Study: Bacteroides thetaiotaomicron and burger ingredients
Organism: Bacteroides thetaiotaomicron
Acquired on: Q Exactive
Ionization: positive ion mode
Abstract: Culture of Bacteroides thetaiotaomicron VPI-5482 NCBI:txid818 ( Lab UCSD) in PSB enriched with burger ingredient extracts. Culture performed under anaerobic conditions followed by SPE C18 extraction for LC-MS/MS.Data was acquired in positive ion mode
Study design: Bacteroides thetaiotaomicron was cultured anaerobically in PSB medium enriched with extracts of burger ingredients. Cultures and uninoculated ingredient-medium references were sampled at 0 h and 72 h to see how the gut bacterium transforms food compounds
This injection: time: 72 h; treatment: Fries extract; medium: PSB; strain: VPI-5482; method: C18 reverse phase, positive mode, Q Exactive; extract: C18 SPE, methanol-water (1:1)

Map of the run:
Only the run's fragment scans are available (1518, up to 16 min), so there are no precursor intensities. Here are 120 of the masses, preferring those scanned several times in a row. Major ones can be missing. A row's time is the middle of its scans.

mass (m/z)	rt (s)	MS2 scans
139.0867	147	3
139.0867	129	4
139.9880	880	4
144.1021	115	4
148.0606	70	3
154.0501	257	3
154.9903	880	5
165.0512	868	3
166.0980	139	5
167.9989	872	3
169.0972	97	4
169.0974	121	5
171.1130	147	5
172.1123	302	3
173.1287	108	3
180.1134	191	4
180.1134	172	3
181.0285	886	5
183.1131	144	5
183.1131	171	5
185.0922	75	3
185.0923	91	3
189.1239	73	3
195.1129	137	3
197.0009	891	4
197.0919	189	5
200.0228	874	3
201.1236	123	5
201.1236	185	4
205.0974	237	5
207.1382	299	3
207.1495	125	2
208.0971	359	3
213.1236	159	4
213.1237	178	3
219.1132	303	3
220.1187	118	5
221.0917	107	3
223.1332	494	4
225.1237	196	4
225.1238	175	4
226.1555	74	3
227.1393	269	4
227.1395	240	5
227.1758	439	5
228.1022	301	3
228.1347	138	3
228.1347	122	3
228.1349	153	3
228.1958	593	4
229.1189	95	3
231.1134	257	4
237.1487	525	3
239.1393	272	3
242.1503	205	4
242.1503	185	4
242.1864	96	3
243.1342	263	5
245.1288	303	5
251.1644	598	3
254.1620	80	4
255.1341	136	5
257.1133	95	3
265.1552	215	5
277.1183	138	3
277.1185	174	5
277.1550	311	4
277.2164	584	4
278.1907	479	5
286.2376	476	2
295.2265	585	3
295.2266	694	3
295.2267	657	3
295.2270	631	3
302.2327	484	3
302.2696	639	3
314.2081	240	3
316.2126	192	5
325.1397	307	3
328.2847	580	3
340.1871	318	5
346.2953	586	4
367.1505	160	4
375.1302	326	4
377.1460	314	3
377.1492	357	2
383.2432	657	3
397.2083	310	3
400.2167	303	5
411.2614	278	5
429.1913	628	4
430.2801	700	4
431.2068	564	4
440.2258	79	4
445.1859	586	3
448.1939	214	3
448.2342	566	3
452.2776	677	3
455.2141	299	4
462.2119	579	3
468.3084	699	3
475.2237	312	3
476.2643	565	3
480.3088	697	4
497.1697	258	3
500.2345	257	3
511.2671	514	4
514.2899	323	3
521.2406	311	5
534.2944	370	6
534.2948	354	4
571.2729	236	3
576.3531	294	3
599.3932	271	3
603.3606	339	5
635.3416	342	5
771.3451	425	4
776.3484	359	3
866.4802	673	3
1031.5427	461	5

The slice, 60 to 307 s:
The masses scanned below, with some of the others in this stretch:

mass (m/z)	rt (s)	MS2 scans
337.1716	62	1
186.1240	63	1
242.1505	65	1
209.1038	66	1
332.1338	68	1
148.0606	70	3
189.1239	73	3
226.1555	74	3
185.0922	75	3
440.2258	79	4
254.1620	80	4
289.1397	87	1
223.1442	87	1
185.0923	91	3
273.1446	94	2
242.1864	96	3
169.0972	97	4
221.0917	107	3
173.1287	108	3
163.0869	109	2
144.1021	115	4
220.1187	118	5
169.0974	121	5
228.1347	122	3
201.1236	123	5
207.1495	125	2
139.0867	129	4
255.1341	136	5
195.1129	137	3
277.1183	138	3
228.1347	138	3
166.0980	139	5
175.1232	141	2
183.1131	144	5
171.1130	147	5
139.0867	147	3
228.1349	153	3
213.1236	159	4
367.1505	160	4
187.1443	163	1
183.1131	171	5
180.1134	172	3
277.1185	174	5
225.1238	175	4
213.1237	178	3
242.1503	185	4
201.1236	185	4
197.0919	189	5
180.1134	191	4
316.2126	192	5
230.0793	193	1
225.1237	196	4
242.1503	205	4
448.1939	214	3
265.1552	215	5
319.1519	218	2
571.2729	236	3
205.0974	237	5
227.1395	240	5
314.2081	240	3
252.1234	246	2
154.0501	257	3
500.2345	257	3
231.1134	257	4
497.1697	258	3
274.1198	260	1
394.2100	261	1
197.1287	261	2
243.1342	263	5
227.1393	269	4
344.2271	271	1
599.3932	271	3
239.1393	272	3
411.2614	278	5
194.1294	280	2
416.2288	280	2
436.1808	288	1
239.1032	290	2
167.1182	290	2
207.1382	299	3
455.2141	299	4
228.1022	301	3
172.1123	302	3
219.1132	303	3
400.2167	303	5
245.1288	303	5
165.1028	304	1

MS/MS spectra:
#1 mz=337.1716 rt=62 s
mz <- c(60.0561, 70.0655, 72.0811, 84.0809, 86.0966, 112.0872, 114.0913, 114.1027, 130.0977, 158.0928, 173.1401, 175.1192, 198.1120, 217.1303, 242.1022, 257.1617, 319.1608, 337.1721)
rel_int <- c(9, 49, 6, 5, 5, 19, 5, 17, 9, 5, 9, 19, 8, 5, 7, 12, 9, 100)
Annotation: C12H25N4O7+; most likely C12H24N4O7 as [M+H]+. No structure assigned.
Annotated peaks:
- 70.0655 = C4H8N+
- 72.0811 = C4H10N+
- 84.0809 = C5H10N+
- 86.0966 = C5H12N+
- 112.0872 = C5H10N3+
- 114.1027 = C5H12N3+
- 130.0977 = C5H12N3O+
- 158.0928 = C6H12N3O2+ loss of C6H13NO5
- 173.1401 = C7H17N4O+ loss of C5H8O6
- 175.1192 = C6H15N4O2+ loss of C6H10O5
- 198.1120 = C10H16NO3+ loss of C2H9N3O4
- 217.1303 = C8H17N4O3+ loss of C4H8O4
- 242.1022 = C11H16NO5+
- 257.1617 = C11H21N4O3+ loss of CH4O4
- 319.1608 = C12H23N4O6+ loss of H2O
- 337.1721 = C12H25N4O7+ (precursor)
Possible structures for C12H24N4O7 [M+H]+ (probability):
- N2-Fructopyranosylarginine, N=C(N)NCCCC(NCC1(O)OCC(O)C(O)C1O)C(=O)O 22%
- NC(N)=NCCCC(NCC(=O)C(O)C(O)C(O)CO)C(=O)O 9%
- NC(N)=NCCCC(NC1C(O)OC(CO)C(O)C1O)C(=O)O 5%
- other 64%

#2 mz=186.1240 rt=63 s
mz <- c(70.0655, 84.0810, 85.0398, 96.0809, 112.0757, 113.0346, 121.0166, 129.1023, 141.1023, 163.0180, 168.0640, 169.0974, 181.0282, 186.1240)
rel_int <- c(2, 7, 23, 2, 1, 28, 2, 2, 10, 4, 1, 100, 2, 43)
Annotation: Ion formula C8H16N3O2+; adduct and structure open. Likely class: Carboxylic acids and derivatives.
Annotated peaks:
- 84.0810 = C5H10N+ loss of C3H6N2O2
- 85.0398 = C3H5N2O+ loss of C5H11NO
- 113.0346 = C4H5N2O2+ loss of C4H11N
- 141.1023 = C7H13N2O+ loss of CH3NO
- 169.0974 = C8H13N2O2+ loss of NH3
- 186.1240 = C8H16N3O2+ (precursor)
Possible structures for C8H15N3O2 [M+H]+ (probability):
- NCCCCC1NC(=O)CNC1=O 34%
- other 66%

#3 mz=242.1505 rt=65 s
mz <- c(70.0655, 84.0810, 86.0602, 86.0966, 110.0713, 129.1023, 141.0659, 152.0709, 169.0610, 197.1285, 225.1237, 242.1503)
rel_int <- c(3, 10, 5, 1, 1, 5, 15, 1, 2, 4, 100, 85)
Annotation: C11H20N3O3+; most likely C11H19N3O3 as [M+H]+. No structure assigned. Likely class: Carboxylic acids and derivatives.
Annotated peaks:
- 84.0810 = C5H10N+ loss of C6H10N2O3
- 86.0602 = C4H8NO+ loss of C7H12N2O2
- 129.1023 = C6H13N2O+ loss of C5H7NO2
- 141.0659 = C6H9N2O2+ loss of C5H11NO
- 197.1285 = C10H17N2O2+ loss of CH3NO
- 225.1237 = C11H17N2O3+ loss of NH3
- 242.1503 = C11H20N3O3+ (precursor)
Possible structures for C11H19N3O3 [M+H]+ (probability):
- NCCCCC1NC(=O)C2CC(O)CN2C1=O (in silico) 19%
- other 81%

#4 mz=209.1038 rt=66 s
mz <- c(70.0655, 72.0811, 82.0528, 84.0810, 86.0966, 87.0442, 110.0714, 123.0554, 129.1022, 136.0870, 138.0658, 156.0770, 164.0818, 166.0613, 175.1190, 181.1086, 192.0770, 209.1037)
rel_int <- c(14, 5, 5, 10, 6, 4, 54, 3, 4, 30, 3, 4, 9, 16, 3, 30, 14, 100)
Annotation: Ion formula C9H13N4O2+; adduct and structure open. Likely class: Carboxylic acids and derivatives.
Annotated peaks:
- 70.0655 = C4H8N+ loss of C5H5N3O2
- 72.0811 = C4H10N+ loss of C5H3N3O2
- 84.0810 = C5H10N+ loss of C4H3N3O2
- 87.0442 = C4H7O2+ loss of C5H6N4
- 110.0714 = C5H8N3+ loss of C4H5NO2
- 123.0554 = C6H7N2O+ loss of C3H6N2O
- 136.0870 = C7H10N3+ loss of C2H3NO2
- 138.0658 = C6H8N3O+ loss of C3H5NO
- 156.0770 = C6H10N3O2+ loss of C3H3N
- 164.0818 = C8H10N3O+ loss of CH3NO
- 166.0613 = C7H8N3O2+ loss of C2H5N
- 181.1086 = C8H13N4O+ loss of CO
- 192.0770 = C9H10N3O2+ loss of NH3
- 209.1037 = C9H13N4O2+ (precursor)

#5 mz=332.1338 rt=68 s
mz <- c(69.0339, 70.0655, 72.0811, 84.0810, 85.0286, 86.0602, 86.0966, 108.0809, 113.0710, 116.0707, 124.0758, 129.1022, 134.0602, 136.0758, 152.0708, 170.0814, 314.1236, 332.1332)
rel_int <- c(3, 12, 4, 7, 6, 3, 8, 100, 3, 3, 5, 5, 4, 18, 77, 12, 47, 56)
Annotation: Ion formula C14H22NO8+; adduct and structure open. Likely class: Pyridines and derivatives.
Annotated peaks:
- 70.0655 = C4H8N+
- 84.0810 = C5H10N+
- 85.0286 = C4H5O2+
- 86.0966 = C5H12N+
- 108.0809 = C7H10N+
- 124.0758 = C7H10NO+
- 134.0602 = C8H8NO+ loss of C6H14O7
- 136.0758 = C8H10NO+ loss of C6H12O7
- 152.0708 = C8H10NO2+ loss of C6H12O6
- 170.0814 = C8H12NO3+ loss of C6H10O5
- 314.1236 = C14H20NO7+ loss of H2O
- 332.1332 = C14H22NO8+ (precursor)

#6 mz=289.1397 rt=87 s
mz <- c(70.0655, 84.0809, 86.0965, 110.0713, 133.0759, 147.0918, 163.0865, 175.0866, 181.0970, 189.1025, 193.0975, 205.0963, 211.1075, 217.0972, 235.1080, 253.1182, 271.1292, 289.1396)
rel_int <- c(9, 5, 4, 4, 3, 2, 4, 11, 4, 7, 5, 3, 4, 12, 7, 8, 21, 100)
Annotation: C12H21N2O6+; most likely C12H20N2O6 as [M+H]+. No structure assigned. Likely class: Diazines.
Annotated peaks:
- 70.0655 = C4H8N+
- 84.0809 = C5H10N+
- 86.0965 = C5H12N+
- 133.0759 = C8H9N2+
- 147.0918 = C9H11N2+
- 163.0865 = C9H11N2O+
- 175.0866 = C10H11N2O+
- 181.0970 = C9H13N2O2+ loss of C3H8O4
- 189.1025 = C11H13N2O+
- 193.0975 = C10H13N2O2+
- 211.1075 = C10H15N2O3+ loss of C2H6O3
- 217.0972 = C12H13N2O2+
- 235.1080 = C12H15N2O3+ loss of 3 H2O
- 253.1182 = C12H17N2O4+ loss of 2 H2O
- 271.1292 = C12H19N2O5+ loss of H2O
- 289.1396 = C12H21N2O6+ (precursor)
Possible structures for C12H20N2O6 [M+H]+ (probability):
- 4-[6-(2,3,4-trihydroxybutyl)pyrazin-2-yl]butane-1,2,3-triol, OCC(O)C(O)Cc1cncc(CC(O)C(O)CO)n1 9%
- 4-[5-(2,3,4-trihydroxybutyl)pyrazin-2-yl]butane-1,2,3-triol, OCC(O)C(O)Cc1cnc(CC(O)C(O)CO)cn1 (in silico) 8%
- 1-[5-(3,4-dihydroxybutyl)pyrazin-2-yl]butane-1,2,3,4-tetrol, OCC(O)CCc1cnc(C(O)C(O)C(O)CO)cn1 4%
- other 79%

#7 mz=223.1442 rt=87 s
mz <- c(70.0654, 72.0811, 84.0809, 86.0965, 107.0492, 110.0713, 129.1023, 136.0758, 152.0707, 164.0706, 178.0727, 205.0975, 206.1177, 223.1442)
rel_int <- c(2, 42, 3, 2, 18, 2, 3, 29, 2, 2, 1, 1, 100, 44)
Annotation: Ion formula C12H19N2O2+; adduct and structure open. Likely class: Benzene and substituted derivatives.
Annotated peaks:
- 72.0811 = C4H10N+ loss of C8H9NO2
- 107.0492 = C7H7O+ loss of C5H12N2O
- 136.0758 = C8H10NO+ loss of C4H9NO
- 206.1177 = C12H16NO2+ loss of NH3
- 223.1442 = C12H19N2O2+ (precursor)

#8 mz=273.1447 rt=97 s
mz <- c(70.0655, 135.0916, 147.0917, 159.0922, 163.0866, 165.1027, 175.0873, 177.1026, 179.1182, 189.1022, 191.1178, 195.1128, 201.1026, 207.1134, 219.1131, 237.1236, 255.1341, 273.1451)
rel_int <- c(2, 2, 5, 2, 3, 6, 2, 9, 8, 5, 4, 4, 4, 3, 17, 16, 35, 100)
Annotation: C12H21N2O5+; most likely C12H20N2O5 as [M+H]+. No structure assigned. Likely class: Diazines.
Annotated peaks:
- 70.0655 = C4H8N+
- 135.0916 = C8H11N2+ loss of C4H10O5
- 147.0917 = C9H11N2+
- 159.0922 = C10H11N2+
- 163.0866 = C9H11N2O+
- 165.1027 = C9H13N2O+ loss of C3H8O4
- 175.0873 = C10H11N2O+
- 177.1026 = C10H13N2O+
- 179.1182 = C10H15N2O+ loss of C2H6O4
- 189.1022 = C11H13N2O+
- 191.1178 = C11H15N2O+
- 195.1128 = C10H15N2O2+ loss of C2H6O3
- 201.1026 = C12H13N2O+
- 207.1134 = C11H15N2O2+
- 219.1131 = C12H15N2O2+ loss of 3 H2O
- 237.1236 = C12H17N2O3+ loss of 2 H2O
- 255.1341 = C12H19N2O4+ loss of H2O
- 273.1451 = C12H21N2O5+ (precursor)
Possible structures for C12H20N2O5 [M+H]+ (probability):
- 4-[5-(3,4-dihydroxybutyl)pyrazin-2-yl]butane-1,2,3-triol, OCC(O)CCc1cnc(CC(O)C(O)CO)cn1 22%
- 1-[6-(4-hydroxybutyl)pyrazin-2-yl]butane-1,2,3,4-tetrol, OCCCCc1cncc(C(O)C(O)C(O)CO)n1 6%
- 4-[6-(2,3-dihydroxybutyl)pyrazin-2-yl]butane-1,2,3-triol, CC(O)C(O)Cc1cncc(CC(O)C(O)CO)n1 4%
- 4-[5-(2,3-dihydroxybutyl)pyrazin-2-yl]butane-1,2,3-triol, CC(O)C(O)Cc1cnc(CC(O)C(O)CO)cn1 3%
- other 65%

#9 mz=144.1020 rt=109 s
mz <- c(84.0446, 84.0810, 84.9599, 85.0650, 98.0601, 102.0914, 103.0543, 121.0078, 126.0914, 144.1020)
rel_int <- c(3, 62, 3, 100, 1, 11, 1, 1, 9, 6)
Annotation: Ion formula C7H14NO2+; adduct and structure open.
Annotated peaks:
- 84.0810 = C5H10N+ loss of C2H4O2
- 85.0650 = C5H9O+ loss of C2H5NO
- 102.0914 = C5H12NO+ loss of C2H2O
- 126.0914 = C7H12NO+ loss of H2O
- 144.1020 = C7H14NO2+ (precursor)

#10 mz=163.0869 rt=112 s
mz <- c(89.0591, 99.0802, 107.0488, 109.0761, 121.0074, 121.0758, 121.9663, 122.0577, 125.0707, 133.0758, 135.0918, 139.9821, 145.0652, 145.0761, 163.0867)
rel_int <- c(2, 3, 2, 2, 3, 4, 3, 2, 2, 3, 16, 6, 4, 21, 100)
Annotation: Ion formula C9H11N2O+; adduct and structure open. May be an in-source fragment.
Annotated peaks:
- 107.0488 = C7H7O+ loss of C2H4N2
- 109.0761 = C6H9N2+ loss of C3H2O
- 121.0758 = C7H9N2+ loss of C2H2O
- 125.0707 = C6H9N2O+ loss of C3H2
- 133.0758 = C8H9N2+ loss of CH2O
- 135.0918 = C8H11N2+ loss of CO
- 145.0761 = C9H9N2+ loss of H2O
- 163.0867 = C9H11N2O+ (precursor)

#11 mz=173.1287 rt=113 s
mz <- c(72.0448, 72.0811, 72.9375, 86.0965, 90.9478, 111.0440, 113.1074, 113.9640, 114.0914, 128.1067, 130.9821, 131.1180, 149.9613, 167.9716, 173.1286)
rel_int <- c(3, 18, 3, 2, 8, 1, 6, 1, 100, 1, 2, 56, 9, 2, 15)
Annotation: Ion formula C8H17N2O2+; adduct and structure open. Likely class: Carboxylic acids and derivatives.
Annotated peaks:
- 72.0811 = C4H10N+ loss of C4H7NO2
- 113.1074 = C6H13N2+ loss of C2H4O2
- 114.0914 = C6H12NO+ loss of C2H5NO
- 131.1180 = C6H15N2O+ loss of C2H2O
- 173.1286 = C8H17N2O2+ (precursor)

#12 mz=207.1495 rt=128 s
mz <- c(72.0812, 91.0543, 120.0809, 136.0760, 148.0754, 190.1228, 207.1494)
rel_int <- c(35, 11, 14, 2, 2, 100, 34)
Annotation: C12H19N2O+; most likely C12H18N2O as [M+H]+. No structure assigned. Likely class: Benzene and substituted derivatives.
Annotated peaks:
- 72.0812 = C4H10N+ loss of C8H9NO
- 91.0543 = C7H7+ loss of C5H12N2O
- 120.0809 = C8H10N+ loss of C4H9NO
- 190.1228 = C12H16NO+ loss of NH3
- 207.1494 = C12H19N2O+ (precursor)
Possible structures for C12H18N2O [M+H]+ (probability):
- N-(4-aminobutyl)-2-phenylacetamide, NCCCCNC(=O)Cc1ccccc1 (in silico) 22%
- other 78%

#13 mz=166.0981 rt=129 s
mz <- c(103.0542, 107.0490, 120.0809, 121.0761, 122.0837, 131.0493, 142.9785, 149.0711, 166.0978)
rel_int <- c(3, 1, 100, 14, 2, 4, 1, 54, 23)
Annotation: Level 4: C8H11N3O | [M+H]+.
Annotated peaks:
- 121.0761 = C7H9N2+ loss of CH3NO
- 149.0711 = C8H9N2O+ loss of NH3
- 166.0978 = C8H12N3O+ (precursor)

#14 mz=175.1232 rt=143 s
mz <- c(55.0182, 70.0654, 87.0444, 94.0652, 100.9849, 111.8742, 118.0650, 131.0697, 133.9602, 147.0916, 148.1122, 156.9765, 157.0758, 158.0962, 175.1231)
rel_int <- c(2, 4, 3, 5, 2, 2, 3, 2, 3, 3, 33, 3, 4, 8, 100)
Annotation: Ion formula C11H15N2+; adduct and structure open.
Annotated peaks:
- 70.0654 = C4H8N+ loss of C7H7N
- 94.0652 = C6H8N+ loss of C5H7N
- 118.0650 = C8H8N+ loss of C3H7N
- 147.0916 = C9H11N2+ loss of C2H4
- 148.1122 = C10H14N+ loss of HCN
- 158.0962 = C11H12N+ loss of NH3
- 175.1231 = C11H15N2+ (precursor)

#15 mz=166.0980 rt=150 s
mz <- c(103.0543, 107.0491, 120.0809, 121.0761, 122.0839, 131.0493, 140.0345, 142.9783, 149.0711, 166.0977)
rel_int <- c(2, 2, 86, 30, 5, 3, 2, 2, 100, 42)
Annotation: C8H12N3O+; most likely C8H11N3O as [M+H]+. No structure assigned.
Annotated peaks:
- 121.0761 = C7H9N2+ loss of CH3NO
- 149.0711 = C8H9N2O+ loss of NH3
- 166.0977 = C8H12N3O+ (precursor)
Possible structures for C8H11N3O [M+H]+ (probability):
- (3-amino-4-methylphenyl)urea, Cc1ccc(NC(N)=O)cc1N 25%
- (5-amino-2-methylphenyl)urea, Cc1ccc(N)cc1NC(N)=O 11%
- (3-amino-2-methylphenyl)urea, Cc1c(N)cccc1NC(N)=O 3%
- other 61%

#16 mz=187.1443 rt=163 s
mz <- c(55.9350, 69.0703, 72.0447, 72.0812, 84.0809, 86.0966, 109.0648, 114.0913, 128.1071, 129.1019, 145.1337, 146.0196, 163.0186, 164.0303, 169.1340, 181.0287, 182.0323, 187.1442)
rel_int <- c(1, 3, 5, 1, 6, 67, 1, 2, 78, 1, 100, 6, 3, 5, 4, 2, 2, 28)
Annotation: C9H18N2O2, seen as [M+H]+. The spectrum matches N-(5-acetamidopentyl)acetamide, CC(=O)NCCCCCNC(C)=O (MSI level 2). Stereochemistry is not determined. (Organic acids and derivatives / Carboxylic acids and derivatives).
Annotated peaks:
- 69.0703 = C5H9+ loss of C4H10N2O2
- 72.0447 = C3H6NO+ loss of C6H13NO
- 86.0966 = C5H12N+ loss of C4H7NO2
- 128.1071 = C7H14NO+ (piece *CCCCCNC(C)=O)
- 145.1337 = C7H17N2O+ loss of C2H2O
- 169.1340 = C9H17N2O+ loss of H2O
- 187.1442 = C9H19N2O2+ (precursor)

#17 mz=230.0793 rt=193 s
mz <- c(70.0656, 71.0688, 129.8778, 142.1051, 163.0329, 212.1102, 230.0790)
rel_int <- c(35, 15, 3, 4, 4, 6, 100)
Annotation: Ion formula C11H13NNaO3+; adduct and structure open. This ion alone may not settle the call.
Annotated peaks:
- 70.0656 = C4H8N+ loss of C7H5NaO3
- 230.0790 = C11H13NNaO3+ (precursor)

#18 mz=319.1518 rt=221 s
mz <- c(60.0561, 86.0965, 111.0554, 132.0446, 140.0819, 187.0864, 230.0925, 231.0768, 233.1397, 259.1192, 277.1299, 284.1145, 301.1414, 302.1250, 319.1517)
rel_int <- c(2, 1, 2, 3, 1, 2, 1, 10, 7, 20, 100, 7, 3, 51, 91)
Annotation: Tentative composition C14H19N6O3+.
Annotated peaks:
- 231.0768 = C12H11N2O3+ loss of C2H8N4
- 233.1397 = C12H17N4O+ loss of C2H2N2O2
- 259.1192 = C13H15N4O2+ loss of CH4N2O
- 277.1299 = C13H17N4O3+ loss of CH2N2
- 284.1145 = C14H14N5O2+ loss of H2O + NH3
- 302.1250 = C14H16N5O3+ loss of NH3
- 319.1517 = C14H19N6O3+ (precursor)

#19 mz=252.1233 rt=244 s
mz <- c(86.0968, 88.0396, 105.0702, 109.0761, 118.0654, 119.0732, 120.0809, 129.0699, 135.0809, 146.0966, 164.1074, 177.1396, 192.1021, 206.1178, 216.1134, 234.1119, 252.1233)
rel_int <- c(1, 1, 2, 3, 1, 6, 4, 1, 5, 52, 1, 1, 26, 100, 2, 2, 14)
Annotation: C13H18NO4+; most likely C13H17NO4 as [M+H]+. No structure assigned. Likely class: Carboxylic acids and derivatives.
Annotated peaks:
- 135.0809 = C9H11O+ loss of C4H7NO3
- 146.0966 = C10H12N+ loss of C3H6O4
- 192.1021 = C11H14NO2+ loss of C2H4O2
- 206.1178 = C12H16NO2+ loss of CH2O2
- 252.1233 = C13H18NO4+ (precursor)
Possible structures for C13H17NO4 [M+H]+ (probability):
- COC(=O)C(C)NC(Cc1ccccc1)C(=O)O (in silico) 10%
- 1-methyl hydrogen 3-phenyl-2(s),2'(s)-iminodipropionate, COC(=O)C(Cc1ccccc1)NC(C)C(=O)O 8%
- CC(CC(=O)O)NC(Cc1ccccc1)C(=O)O (in silico) 4%
- other 78%

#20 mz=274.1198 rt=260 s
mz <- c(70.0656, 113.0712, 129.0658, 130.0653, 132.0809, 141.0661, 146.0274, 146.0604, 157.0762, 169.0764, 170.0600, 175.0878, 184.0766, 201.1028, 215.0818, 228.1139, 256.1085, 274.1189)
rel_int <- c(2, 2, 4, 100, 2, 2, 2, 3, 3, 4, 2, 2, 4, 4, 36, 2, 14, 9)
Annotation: C14H16N3O3+; most likely C14H15N3O3 as [M+H]+. No structure assigned.
Annotated peaks:
- 130.0653 = C9H8N+ loss of C5H8N2O3
- 169.0764 = C11H9N2+ loss of C3H7NO3
- 184.0766 = C12H10NO+ loss of C2H6N2O2
- 215.0818 = C12H11N2O2+ loss of C2H5NO
- 256.1085 = C14H14N3O2+ loss of H2O
- 274.1189 = C14H16N3O3+ (precursor)
Possible structures for C14H15N3O3 [M+H]+ (probability):
- CC1NC(=O)C2CC3(O)c4ccccc4NC3N2C1=O 34%
- CN1CC(=O)N2C3Nc4ccccc4C3C(O)C2C1=O 4%
- other 62%

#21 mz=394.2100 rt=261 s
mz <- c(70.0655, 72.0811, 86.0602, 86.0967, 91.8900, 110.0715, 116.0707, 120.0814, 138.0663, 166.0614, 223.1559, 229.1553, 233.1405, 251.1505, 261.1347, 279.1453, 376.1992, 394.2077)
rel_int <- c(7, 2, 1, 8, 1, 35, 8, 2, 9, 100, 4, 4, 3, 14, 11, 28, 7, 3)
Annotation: C18H28N5O5+; most likely C18H27N5O5 as [M+H]+. No structure assigned. Likely class: Carboxylic acids and derivatives.
Annotated peaks:
- 70.0655 = C4H8N+
- 86.0967 = C5H12N+
- 110.0715 = C5H8N3+
- 116.0707 = C5H10NO2+
- 138.0663 = C6H8N3O+
- 166.0614 = C7H8N3O2+
- 223.1559 = C11H19N4O+ loss of C7H9NO4
- 251.1505 = C12H19N4O2+ loss of C6H9NO3
- 261.1347 = C13H17N4O2+ loss of C5H11NO3
- 279.1453 = C13H19N4O3+ loss of C5H9NO2
- 376.1992 = C18H26N5O4+ loss of H2O
- 394.2077 = C18H28N5O5+ (precursor)
Possible structures for C18H27N5O5 [M+H]+ (probability):
- CC(C)CC(NC(=O)C(Cc1cnc[nH]1)NC=O)C(=O)N1CCCC1C(=O)O (in silico) 7%
- CCC(C)C(NC=O)C(=O)NC(Cc1cnc[nH]1)C(=O)N1CCCC1C(=O)O (in silico) 3%
- other 90%

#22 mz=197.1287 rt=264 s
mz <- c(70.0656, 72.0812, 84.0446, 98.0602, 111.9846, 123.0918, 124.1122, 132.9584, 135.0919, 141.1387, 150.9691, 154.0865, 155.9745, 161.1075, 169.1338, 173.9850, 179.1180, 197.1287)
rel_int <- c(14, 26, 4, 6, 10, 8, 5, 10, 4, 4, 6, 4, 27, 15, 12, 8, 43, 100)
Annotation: Ion formula C10H17N2O2+; adduct and structure open. May be an in-source fragment.
Annotated peaks:
- 70.0656 = C4H8N+ loss of C6H9NO2
- 72.0812 = C4H10N+ loss of C6H7NO2
- 84.0446 = C4H6NO+ loss of C6H11NO
- 98.0602 = C5H8NO+ loss of C5H9NO
- 123.0918 = C7H11N2+ loss of C3H6O2
- 124.1122 = C8H14N+ loss of C2H3NO2
- 135.0919 = C8H11N2+ loss of C2H6O2
- 141.1387 = C8H17N2+ loss of C2O2
- 154.0865 = C8H12NO2+ loss of C2H5N
- 161.1075 = C10H13N2+ loss of 2 H2O
- 169.1338 = C9H17N2O+ loss of CO
- 179.1180 = C10H15N2O+ loss of H2O
- 197.1287 = C10H17N2O2+ (precursor)

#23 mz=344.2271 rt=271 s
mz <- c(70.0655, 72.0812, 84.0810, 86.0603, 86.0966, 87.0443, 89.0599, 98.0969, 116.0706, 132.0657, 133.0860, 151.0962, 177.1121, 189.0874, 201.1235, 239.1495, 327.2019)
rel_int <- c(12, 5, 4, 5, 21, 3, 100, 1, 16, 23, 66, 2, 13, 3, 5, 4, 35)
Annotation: Ion formula C14H34NO8+; adduct and structure open. Likely class: Organooxygen compounds.
Annotated peaks:
- 89.0599 = C4H9O2+
- 133.0860 = C6H13O3+
- 177.1121 = C8H17O4+
- 327.2019 = C14H31O8+ loss of NH3

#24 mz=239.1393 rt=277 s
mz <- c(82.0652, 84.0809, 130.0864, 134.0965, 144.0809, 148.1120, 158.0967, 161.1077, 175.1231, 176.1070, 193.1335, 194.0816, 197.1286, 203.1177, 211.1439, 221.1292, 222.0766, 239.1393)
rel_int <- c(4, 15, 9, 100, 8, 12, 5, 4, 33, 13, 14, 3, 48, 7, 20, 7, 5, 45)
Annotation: Ion formula C12H19N2O3+; adduct and structure open. Likely class: Carboxylic acids and derivatives. May be an in-source fragment.
Annotated peaks:
- 82.0652 = C5H8N+ loss of C7H11NO3
- 84.0809 = C5H10N+ loss of C7H9NO3
- 130.0864 = C6H12NO2+ loss of C6H7NO
- 134.0965 = C9H12N+ loss of C3H7NO3
- 144.0809 = C10H10N+
- 148.1120 = C10H14N+ loss of C2H5NO3
- 158.0967 = C11H12N+
- 161.1077 = C10H13N2+ loss of C2H6O3
- 175.1231 = C11H15N2+ loss of CH2O2 + H2O
- 176.1070 = C11H14NO+ loss of CH5NO2
- 193.1335 = C11H17N2O+ loss of CH2O2
- 197.1286 = C10H17N2O2+ loss of C2H2O
- 203.1177 = C12H15N2O+ loss of 2 H2O
- 211.1439 = C11H19N2O2+ loss of CO
- 221.1292 = C12H17N2O2+ loss of H2O
- 239.1393 = C12H19N2O3+ (precursor)

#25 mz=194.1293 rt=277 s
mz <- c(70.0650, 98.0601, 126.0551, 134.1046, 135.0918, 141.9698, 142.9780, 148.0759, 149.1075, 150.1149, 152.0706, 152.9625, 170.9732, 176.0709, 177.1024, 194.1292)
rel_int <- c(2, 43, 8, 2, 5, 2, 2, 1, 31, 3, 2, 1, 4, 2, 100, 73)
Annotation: Ion formula C10H16N3O+; adduct and structure open.
Annotated peaks:
- 98.0601 = C5H8NO+ loss of C5H8N2
- 135.0918 = C8H11N2+ loss of C2H5NO
- 149.1075 = C9H13N2+ loss of CH3NO
- 177.1024 = C10H13N2O+ loss of NH3
- 194.1292 = C10H16N3O+ (precursor)

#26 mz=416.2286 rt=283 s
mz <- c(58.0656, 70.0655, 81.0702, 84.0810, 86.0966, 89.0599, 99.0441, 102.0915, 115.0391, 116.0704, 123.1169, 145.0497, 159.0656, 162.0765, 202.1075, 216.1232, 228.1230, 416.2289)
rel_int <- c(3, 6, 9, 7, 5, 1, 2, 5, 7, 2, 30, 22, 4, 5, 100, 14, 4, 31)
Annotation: C20H34NO8+; most likely C20H33NO8 as [M+H]+. No structure assigned.
Annotated peaks:
- 70.0655 = C4H8N+
- 81.0702 = C6H9+
- 84.0810 = C5H10N+
- 86.0966 = C5H12N+
- 102.0915 = C5H12NO+
- 115.0391 = C5H7O3+
- 123.1169 = C9H15+
- 145.0497 = C6H9O4+
- 162.0765 = C6H12NO4+
- 202.1075 = C9H16NO4+
- 216.1232 = C10H18NO4+
- 416.2289 = C20H34NO8+ (precursor)
Possible structures for C20H33NO8 [M+H]+ (probability):
- COC(=O)CCC(=O)OC1CC(C)(C)N(CCOC(=O)CCC(=O)O)C(C)(C)C1 (in silico) 21%
- other 79%

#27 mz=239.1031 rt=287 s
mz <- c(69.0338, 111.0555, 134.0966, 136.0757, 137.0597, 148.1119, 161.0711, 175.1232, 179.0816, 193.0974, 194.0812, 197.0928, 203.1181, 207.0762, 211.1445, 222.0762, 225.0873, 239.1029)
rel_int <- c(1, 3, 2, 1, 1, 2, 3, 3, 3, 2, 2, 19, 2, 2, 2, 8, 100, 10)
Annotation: C11H15N2O4+; most likely C11H14N2O4 as [M+H]+. No structure assigned.
Annotated peaks:
- 197.0928 = C9H13N2O3+ loss of C2H2O
- 222.0762 = C11H12NO4+ loss of NH3
- 225.0873 = C10H13N2O4+ loss of CH2
- 239.1029 = C11H15N2O4+ (precursor)

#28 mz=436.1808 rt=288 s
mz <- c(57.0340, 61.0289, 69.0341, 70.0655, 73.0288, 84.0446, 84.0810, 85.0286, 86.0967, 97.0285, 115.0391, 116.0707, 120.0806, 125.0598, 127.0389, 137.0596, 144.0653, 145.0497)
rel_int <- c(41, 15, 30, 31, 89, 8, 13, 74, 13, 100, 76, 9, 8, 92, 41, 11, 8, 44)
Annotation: Ion formula C18H30NO11+; adduct and structure open. Likely class: Organooxygen compounds.
Annotated peaks:
- 57.0340 = C3H5O+
- 61.0289 = C2H5O2+
- 69.0341 = C4H5O+
- 73.0288 = C3H5O2+
- 85.0286 = C4H5O2+
- 97.0285 = C5H5O2+
- 115.0391 = C5H7O3+
- 125.0598 = C7H9O2+
- 127.0389 = C6H7O3+
- 137.0596 = C8H9O2+
- 145.0497 = C6H9O4+

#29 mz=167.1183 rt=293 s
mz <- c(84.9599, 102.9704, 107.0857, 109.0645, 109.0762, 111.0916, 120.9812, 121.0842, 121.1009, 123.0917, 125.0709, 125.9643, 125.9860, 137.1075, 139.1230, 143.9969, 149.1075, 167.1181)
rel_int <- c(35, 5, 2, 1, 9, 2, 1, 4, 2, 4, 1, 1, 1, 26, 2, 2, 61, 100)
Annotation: Ion formula C9H15N2O+; adduct and structure open.
Annotated peaks:
- 109.0762 = C6H9N2+ loss of C3H6O
- 123.0917 = C7H11N2+ loss of C2H4O
- 137.1075 = C8H13N2+ loss of CH2O
- 139.1230 = C8H15N2+ loss of CO
- 149.1075 = C9H13N2+ loss of H2O
- 167.1181 = C9H15N2O+ (precursor)

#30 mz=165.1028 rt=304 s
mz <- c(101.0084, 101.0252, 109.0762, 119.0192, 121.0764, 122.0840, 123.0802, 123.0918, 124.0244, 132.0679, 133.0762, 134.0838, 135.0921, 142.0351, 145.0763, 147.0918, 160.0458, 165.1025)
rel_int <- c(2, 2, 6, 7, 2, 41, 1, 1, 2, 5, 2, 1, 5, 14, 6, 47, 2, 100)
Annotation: Ion formula C9H13N2O+; adduct and structure open.
Annotated peaks:
- 109.0762 = C6H9N2+ loss of C3H4O
- 121.0764 = C7H9N2+ loss of C2H4O
- 122.0840 = C7H10N2+•
- 132.0679 = C8H8N2+•
- 135.0921 = C8H11N2+ loss of CH2O
- 147.0918 = C9H11N2+ loss of H2O
- 165.1025 = C9H13N2O+ (precursor)

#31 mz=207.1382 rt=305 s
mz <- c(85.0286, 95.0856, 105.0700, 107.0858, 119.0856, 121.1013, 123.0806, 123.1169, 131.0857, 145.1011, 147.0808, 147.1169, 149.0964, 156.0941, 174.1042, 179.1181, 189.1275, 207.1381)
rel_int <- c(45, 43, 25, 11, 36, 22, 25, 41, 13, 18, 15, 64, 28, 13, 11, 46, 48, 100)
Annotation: Ion formula C13H19O2+; adduct and structure open.
Annotated peaks:
- 85.0286 = C4H5O2+ loss of C9H14
- 95.0856 = C7H11+ loss of C6H8O2
- 105.0700 = C8H9+ loss of C5H10O2
- 107.0858 = C8H11+ loss of C5H8O2
- 119.0856 = C9H11+ loss of C4H8O2
- 121.1013 = C9H13+ loss of C4H6O2
- 123.0806 = C8H11O+ loss of C5H8O
- 123.1169 = C9H15+ loss of C4H4O2
- 131.0857 = C10H11+ loss of C3H8O2
- 145.1011 = C11H13+ loss of C2H6O2
- 147.0808 = C10H11O+ loss of C3H8O
- 147.1169 = C11H15+ loss of C2H4O2
- 149.0964 = C10H13O+ loss of C3H6O
- 156.0941 = C12H12+•
- 174.1042 = C12H14O+•
- 189.1275 = C13H17O+ loss of H2O
- 207.1381 = C13H19O2+ (precursor)

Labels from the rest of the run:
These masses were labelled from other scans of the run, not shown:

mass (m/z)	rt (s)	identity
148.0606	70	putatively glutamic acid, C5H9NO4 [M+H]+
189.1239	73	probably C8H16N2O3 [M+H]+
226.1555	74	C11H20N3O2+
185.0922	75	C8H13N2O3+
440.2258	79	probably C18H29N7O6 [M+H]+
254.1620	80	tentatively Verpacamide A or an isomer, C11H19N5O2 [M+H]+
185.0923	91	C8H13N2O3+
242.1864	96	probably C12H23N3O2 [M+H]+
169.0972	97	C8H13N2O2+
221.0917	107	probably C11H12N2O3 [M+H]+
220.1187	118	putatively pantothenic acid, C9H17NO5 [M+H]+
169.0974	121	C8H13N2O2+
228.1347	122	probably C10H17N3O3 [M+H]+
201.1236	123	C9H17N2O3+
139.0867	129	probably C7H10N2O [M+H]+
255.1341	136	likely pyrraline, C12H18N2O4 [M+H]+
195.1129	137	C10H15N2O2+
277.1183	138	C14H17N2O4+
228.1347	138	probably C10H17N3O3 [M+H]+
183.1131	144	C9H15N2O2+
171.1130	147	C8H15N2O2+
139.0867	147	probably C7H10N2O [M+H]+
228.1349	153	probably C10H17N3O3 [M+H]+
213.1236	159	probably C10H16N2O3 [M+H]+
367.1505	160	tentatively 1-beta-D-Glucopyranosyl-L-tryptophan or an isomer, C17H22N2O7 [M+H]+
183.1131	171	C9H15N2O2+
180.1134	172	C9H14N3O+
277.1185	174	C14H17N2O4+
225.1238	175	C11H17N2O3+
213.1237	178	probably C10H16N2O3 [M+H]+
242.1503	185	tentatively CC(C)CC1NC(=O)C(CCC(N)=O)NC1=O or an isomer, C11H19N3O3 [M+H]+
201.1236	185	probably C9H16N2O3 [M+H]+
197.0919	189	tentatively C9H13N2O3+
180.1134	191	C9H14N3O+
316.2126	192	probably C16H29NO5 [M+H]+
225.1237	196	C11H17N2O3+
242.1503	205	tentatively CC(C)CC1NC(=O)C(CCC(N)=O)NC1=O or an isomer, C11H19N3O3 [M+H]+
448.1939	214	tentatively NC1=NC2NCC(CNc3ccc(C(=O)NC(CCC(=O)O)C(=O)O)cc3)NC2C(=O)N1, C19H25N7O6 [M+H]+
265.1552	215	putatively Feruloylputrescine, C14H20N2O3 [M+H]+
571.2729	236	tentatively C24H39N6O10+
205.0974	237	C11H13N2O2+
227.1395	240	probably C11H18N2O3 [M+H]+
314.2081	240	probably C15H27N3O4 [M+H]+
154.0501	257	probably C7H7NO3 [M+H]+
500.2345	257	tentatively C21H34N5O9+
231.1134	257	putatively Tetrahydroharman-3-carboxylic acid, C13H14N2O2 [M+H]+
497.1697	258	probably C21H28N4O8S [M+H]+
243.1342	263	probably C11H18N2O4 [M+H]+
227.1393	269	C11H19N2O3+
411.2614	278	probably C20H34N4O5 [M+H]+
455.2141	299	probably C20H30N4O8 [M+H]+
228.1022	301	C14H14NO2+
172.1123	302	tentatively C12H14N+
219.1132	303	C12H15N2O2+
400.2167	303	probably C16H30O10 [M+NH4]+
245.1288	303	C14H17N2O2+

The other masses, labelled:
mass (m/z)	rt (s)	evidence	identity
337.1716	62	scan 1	probably C12H24N4O7 [M+H]+
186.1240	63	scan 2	C8H16N3O2+
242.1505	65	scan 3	probably C11H19N3O3 [M+H]+
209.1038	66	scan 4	C9H13N4O2+
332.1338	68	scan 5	C14H22NO8+
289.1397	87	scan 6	probably C12H20N2O6 [M+H]+
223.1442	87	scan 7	C12H19N2O2+
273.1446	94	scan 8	probably C12H20N2O5 [M+H]+
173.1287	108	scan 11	C8H17N2O2+
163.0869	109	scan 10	C9H11N2O+
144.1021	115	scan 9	C7H14NO2+
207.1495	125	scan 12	probably C12H18N2O [M+H]+
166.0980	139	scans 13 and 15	probably C8H11N3O [M+H]+
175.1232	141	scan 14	C11H15N2+
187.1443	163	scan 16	putatively N-(5-acetamidopentyl)acetamide, C9H18N2O2 [M+H]+
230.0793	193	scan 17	probably C11H13NNaO3+
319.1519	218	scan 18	tentatively C14H19N6O3+
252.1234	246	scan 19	probably C13H17NO4 [M+H]+
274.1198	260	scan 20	probably C14H15N3O3 [M+H]+
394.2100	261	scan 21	probably C18H27N5O5 [M+H]+
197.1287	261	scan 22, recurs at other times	C10H17N2O2+ (perhaps background, or a peak's tail)
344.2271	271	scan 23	C14H34NO8+
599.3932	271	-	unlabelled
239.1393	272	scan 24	C12H19N2O3+
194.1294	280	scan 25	C10H16N3O+
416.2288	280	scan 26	probably C20H33NO8 [M+H]+
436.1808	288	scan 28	C18H30NO11+
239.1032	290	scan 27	probably C11H14N2O4 [M+H]+
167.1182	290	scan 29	C9H15N2O+
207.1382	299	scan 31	C13H19O2+
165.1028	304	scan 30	C9H13N2O+